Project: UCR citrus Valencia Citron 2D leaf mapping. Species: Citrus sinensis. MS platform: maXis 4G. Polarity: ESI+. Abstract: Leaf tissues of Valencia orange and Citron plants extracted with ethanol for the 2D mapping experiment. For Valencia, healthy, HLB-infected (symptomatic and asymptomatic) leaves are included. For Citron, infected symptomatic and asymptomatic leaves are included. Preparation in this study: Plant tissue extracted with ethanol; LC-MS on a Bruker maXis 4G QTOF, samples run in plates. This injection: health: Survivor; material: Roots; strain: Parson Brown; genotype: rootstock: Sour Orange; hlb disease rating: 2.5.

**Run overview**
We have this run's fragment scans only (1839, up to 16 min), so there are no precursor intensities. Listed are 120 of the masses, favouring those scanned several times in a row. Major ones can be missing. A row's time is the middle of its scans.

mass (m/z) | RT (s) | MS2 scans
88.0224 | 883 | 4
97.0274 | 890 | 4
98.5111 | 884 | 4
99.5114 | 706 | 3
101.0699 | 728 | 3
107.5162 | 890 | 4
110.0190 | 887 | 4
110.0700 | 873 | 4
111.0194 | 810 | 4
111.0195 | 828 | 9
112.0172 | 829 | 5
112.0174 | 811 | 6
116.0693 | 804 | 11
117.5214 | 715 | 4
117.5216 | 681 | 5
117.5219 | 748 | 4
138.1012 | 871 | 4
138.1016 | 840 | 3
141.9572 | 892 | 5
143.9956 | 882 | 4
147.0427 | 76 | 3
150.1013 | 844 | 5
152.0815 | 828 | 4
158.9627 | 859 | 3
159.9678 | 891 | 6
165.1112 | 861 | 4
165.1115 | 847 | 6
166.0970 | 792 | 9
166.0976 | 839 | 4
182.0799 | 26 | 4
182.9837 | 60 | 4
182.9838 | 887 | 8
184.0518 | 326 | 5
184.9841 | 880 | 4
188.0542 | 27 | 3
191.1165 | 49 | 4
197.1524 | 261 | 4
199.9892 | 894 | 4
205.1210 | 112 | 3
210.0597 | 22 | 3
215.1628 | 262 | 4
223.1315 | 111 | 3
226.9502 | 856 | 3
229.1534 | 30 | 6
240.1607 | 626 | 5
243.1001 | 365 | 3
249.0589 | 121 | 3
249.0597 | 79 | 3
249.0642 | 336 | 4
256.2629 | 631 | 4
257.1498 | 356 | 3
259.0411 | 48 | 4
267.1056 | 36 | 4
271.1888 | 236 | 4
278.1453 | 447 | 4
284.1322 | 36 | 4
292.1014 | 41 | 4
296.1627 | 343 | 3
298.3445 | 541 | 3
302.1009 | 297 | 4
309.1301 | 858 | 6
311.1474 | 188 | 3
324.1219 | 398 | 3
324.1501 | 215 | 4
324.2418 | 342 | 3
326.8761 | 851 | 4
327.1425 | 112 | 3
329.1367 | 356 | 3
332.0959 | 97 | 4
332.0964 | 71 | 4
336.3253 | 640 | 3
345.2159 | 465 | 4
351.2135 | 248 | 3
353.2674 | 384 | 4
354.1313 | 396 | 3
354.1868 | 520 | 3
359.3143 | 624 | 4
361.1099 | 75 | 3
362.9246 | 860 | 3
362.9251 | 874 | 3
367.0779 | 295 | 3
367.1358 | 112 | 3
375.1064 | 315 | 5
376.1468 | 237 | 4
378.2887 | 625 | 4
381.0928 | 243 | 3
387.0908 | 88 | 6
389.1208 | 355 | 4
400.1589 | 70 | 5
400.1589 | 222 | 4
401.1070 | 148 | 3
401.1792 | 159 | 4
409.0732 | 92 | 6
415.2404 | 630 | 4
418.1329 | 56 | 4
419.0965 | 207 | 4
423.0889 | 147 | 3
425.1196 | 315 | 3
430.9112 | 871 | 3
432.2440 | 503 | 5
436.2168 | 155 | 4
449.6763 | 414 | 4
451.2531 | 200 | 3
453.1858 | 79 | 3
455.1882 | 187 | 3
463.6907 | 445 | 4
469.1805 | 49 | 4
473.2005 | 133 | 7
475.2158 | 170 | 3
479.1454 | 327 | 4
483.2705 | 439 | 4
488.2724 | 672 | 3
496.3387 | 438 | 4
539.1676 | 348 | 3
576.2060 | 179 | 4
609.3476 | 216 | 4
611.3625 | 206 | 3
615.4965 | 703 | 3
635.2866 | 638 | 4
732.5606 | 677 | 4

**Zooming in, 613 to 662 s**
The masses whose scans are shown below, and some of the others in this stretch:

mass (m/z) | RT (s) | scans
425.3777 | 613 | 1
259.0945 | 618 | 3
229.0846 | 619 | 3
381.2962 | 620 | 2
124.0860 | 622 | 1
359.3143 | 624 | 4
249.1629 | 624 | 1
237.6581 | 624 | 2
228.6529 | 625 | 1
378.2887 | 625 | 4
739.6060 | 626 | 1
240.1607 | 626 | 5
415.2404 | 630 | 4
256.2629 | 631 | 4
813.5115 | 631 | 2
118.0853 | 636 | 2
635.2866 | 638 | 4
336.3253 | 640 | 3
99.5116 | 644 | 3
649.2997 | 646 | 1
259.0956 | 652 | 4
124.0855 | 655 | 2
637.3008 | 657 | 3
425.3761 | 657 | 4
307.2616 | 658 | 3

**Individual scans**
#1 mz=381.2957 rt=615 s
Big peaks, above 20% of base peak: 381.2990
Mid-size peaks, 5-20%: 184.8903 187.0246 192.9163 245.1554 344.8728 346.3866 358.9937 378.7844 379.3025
Tentative composition C23H41O4+. This scan alone may not settle the call. Much of the strong signal is not assigned to this ion.

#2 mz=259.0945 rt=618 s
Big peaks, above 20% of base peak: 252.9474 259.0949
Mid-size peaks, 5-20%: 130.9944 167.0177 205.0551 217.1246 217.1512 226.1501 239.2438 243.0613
Ion formula C15H15O4+; adduct and structure open. This scan alone may not settle the call.

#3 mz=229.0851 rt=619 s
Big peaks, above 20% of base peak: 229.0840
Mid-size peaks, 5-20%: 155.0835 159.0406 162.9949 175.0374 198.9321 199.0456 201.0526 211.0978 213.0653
Tentative composition C14H13O3+.

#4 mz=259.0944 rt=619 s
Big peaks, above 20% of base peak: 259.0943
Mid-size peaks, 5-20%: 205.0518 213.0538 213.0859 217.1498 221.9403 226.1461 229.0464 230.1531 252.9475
Ion formula C15H15O4+; adduct and structure open. This scan alone may not settle the call.

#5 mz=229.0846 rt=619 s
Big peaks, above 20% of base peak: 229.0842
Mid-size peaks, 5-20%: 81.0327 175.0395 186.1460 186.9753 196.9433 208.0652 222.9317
Ion formula C14H13O3+; adduct and structure open. This scan alone may not settle the call.

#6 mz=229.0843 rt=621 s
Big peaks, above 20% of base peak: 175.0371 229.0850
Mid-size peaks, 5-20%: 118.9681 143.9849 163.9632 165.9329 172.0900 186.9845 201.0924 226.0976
Ion formula C14H13O3+; adduct and structure open. This scan alone may not settle the call.

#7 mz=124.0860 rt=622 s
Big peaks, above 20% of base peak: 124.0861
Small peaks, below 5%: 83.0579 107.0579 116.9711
Ion formula C6H10N3+; adduct and structure open. This scan alone may not settle the call.

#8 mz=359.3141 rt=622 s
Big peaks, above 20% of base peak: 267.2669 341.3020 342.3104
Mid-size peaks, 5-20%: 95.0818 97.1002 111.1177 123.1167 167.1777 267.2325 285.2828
Tentatively the lipid MG 18:0 (C21H42O4, [M+H]+).
Fragment ions:
341.3020 = C21H41O3+
267.2669 = C18H35O+
167.1777 = C12H23+
123.1167 = C9H15+
97.1002 = C7H13+

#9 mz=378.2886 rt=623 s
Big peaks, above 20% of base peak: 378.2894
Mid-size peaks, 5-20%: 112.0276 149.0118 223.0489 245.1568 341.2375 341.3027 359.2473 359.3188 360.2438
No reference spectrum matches. No confident formula.

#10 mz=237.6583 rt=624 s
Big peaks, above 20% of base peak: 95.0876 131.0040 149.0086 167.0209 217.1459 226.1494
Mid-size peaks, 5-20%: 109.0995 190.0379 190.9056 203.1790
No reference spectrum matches. No confident formula.

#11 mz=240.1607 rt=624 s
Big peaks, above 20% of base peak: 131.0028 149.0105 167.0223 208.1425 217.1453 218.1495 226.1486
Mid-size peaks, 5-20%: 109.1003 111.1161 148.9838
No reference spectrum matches. No confident formula. Fragments with one fitting formula: 111.1161 C8H15+, 109.1003 C8H13+.

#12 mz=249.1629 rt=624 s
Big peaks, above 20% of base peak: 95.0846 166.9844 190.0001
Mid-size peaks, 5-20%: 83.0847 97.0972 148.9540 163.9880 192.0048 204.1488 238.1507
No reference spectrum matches. No confident formula. Fragments with one fitting formula: 83.0847 C6H11+.

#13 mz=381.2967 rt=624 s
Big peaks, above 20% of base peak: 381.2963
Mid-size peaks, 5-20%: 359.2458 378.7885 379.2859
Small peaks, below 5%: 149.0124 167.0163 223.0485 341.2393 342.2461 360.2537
Elutes with scan 8, and the two masses fit one molecule, C21H42O4, as [M+H]+ there and [M+Na]+ here. The ion is then C21H42NaO4+.

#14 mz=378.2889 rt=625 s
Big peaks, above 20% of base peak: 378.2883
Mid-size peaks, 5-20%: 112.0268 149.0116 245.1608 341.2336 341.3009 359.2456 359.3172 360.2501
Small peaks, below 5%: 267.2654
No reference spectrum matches. No confident formula.

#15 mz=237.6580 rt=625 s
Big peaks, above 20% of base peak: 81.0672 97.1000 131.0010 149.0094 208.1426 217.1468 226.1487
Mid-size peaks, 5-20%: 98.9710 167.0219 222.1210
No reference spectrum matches. No confident formula.

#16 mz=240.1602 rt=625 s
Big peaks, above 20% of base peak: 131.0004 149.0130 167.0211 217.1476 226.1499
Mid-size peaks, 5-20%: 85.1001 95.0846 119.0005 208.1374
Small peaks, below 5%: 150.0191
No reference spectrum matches. No confident formula. Fragments with one fitting formula: 95.0846 C7H11+, 85.1001 C6H13+.

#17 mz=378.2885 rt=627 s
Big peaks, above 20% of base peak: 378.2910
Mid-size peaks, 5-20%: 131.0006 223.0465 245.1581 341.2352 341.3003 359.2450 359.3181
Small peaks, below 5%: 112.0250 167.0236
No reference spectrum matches. No confident formula.

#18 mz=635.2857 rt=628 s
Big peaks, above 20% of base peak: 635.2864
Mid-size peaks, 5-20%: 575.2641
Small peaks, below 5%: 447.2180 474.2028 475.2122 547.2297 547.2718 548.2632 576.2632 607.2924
C37H39N4O6+; most likely C37H38N4O6 as [M+H]+. No structure assigned. Likely class: Tetrapyrroles and derivatives. This scan alone may not settle the call.
Fragment ions:
635.2864 = precursor
575.2641 = C35H35N4O4+
547.2297 = C33H31N4O4+
474.2028 = C32H28NO3+

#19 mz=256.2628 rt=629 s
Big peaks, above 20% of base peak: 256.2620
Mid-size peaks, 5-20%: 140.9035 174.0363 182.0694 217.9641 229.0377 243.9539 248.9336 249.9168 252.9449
Tentative composition C16H34NO+. This scan alone may not settle the call.

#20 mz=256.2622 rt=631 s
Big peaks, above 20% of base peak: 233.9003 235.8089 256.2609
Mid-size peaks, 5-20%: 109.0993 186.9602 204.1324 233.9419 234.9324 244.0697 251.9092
Tentative composition C16H34NO+. This scan alone may not settle the call.

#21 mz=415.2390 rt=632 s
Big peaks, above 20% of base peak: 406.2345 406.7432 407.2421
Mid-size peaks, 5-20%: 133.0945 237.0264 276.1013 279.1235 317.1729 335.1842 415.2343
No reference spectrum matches. No confident formula.

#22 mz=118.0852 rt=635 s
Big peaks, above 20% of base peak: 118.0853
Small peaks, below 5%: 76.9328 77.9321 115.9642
Tentative composition C5H12NO2+.

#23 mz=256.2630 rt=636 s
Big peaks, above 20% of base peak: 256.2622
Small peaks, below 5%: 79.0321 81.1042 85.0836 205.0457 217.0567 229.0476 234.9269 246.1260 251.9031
Ion formula C16H34NO+; adduct and structure open. This scan alone may not settle the call.

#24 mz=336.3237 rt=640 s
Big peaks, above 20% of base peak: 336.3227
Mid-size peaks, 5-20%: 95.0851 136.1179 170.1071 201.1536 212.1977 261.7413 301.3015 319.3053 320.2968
Tentative composition C22H42NO+. This scan alone may not settle the call.

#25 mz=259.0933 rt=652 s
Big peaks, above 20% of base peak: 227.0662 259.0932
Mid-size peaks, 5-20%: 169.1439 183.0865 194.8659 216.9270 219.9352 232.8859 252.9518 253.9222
Tentative composition C15H15O4+. This scan alone may not settle the call.

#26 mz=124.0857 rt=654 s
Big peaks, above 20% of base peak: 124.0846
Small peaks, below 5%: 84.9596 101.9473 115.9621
C6H10N3+; most likely C6H9N3 as [M+H]+. No structure assigned.

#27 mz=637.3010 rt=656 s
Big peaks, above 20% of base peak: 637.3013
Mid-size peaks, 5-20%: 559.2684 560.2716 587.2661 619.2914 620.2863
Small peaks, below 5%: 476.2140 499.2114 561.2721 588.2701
Tentative composition C37H41N4O6+. This scan alone may not settle the call.
Possible structures for C37H40N4O6 [M+H]+ (probability):
C=CC12C=C(C)C(O)(C=C3N=C(C=C4N=C(C=c5cc(C)c([nH]5)=C1)C(C)=C4C(=CCC=O)CC(=O)OC)C(CCC(=O)OC)=C3C)N2 (7%)
C=CC12C=C(C=CCC=O)C(O)(C=C3N=C(C=C4N=C(C=c5cc(C)c([nH]5)=C1)C(C)=C4CCC(=O)OC)C(CCC(=O)OC)=C3C)N2 (5%)
none of these (88%)
Fragment ions:
637.3013 = precursor
619.2914 = C37H39N4O5+
559.2684 = C35H35N4O3+

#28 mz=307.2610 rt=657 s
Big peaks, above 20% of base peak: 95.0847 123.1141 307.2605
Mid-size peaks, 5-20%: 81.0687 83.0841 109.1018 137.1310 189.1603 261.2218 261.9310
Ion formula C20H35O2+; adduct and structure open. This scan alone may not settle the call.

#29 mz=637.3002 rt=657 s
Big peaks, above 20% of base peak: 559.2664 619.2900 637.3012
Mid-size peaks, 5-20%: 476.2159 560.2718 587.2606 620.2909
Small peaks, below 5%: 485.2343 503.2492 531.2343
Tentative composition C37H41N4O6+. Likely class: Tetrapyrroles and derivatives.
Fragment ions:
637.3012 = precursor
619.2900 = C37H39N4O5+
587.2606 = C36H35N4O4+
559.2664 = C35H35N4O3+
531.2343 = C33H31N4O3+
485.2343 = C25H33N4O6+

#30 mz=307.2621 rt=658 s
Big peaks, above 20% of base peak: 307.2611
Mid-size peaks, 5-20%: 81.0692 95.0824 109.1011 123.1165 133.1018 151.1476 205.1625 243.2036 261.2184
Probably FA 18:3 ethyl ester, C20H34O2, as [M+H]+.

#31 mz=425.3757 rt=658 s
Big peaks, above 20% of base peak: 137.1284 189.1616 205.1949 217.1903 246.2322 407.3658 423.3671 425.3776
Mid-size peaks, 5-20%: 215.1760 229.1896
Ion formula C30H49O+; adduct and structure open.

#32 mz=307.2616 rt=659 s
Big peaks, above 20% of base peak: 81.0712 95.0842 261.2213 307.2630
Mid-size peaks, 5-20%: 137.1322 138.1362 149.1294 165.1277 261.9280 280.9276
Ion formula C20H35O2+; adduct and structure open.

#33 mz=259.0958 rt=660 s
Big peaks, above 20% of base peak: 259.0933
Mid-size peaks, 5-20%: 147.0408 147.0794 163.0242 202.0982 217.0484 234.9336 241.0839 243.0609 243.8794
Tentative composition C15H15O4+.

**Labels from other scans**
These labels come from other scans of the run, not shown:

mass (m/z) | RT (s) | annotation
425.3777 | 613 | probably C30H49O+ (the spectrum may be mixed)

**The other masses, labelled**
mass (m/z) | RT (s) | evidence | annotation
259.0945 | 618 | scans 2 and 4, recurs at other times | probably C15H15O4+ (perhaps background, or a peak's tail)
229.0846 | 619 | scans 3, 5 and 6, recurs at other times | tentatively C14H13O3+ (perhaps background, or a peak's tail)
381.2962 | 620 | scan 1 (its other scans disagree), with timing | tentatively C23H41O4+ (the spectrum may be mixed), though it may just be [M+Na]+ of the molecule that gives 359.3143 (tentatively MG 18:0)
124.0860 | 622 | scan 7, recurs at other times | probably C6H10N3+ (perhaps background, or a peak's tail)
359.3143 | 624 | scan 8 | tentatively MG 18:0, C21H42O4 [M+H]+
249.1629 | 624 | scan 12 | no label
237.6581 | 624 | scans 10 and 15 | no label
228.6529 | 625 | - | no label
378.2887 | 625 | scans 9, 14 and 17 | no label
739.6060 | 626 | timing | probably [2M+Na]+ of the molecule that gives 359.3143 (tentatively MG 18:0)
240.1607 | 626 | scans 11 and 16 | no label
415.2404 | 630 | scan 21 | no label
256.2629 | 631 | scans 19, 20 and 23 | tentatively C16H34NO+
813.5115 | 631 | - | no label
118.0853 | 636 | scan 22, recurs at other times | tentatively C5H12NO2+ (perhaps background, or a peak's tail)
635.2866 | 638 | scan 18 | probably C37H38N4O6 [M+H]+
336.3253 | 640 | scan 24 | tentatively C22H42NO+
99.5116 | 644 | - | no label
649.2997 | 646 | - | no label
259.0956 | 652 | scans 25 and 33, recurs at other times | tentatively C15H15O4+ (perhaps background, or a peak's tail)
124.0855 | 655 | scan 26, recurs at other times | probably C6H9N3 [M+H]+ (perhaps background, or a peak's tail)
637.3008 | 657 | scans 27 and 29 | tentatively C37H41N4O6+
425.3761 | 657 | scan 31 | probably C30H49O+
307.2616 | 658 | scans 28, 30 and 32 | likely FA 18:3 ethyl ester, C20H34O2 [M+H]+

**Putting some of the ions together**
- At 624 s, 2 masses probably come from one molecule, tentatively MG 18:0 (C21H42O4): 359.3143 [M+H]+ and 739.6060 [2M+Na]+.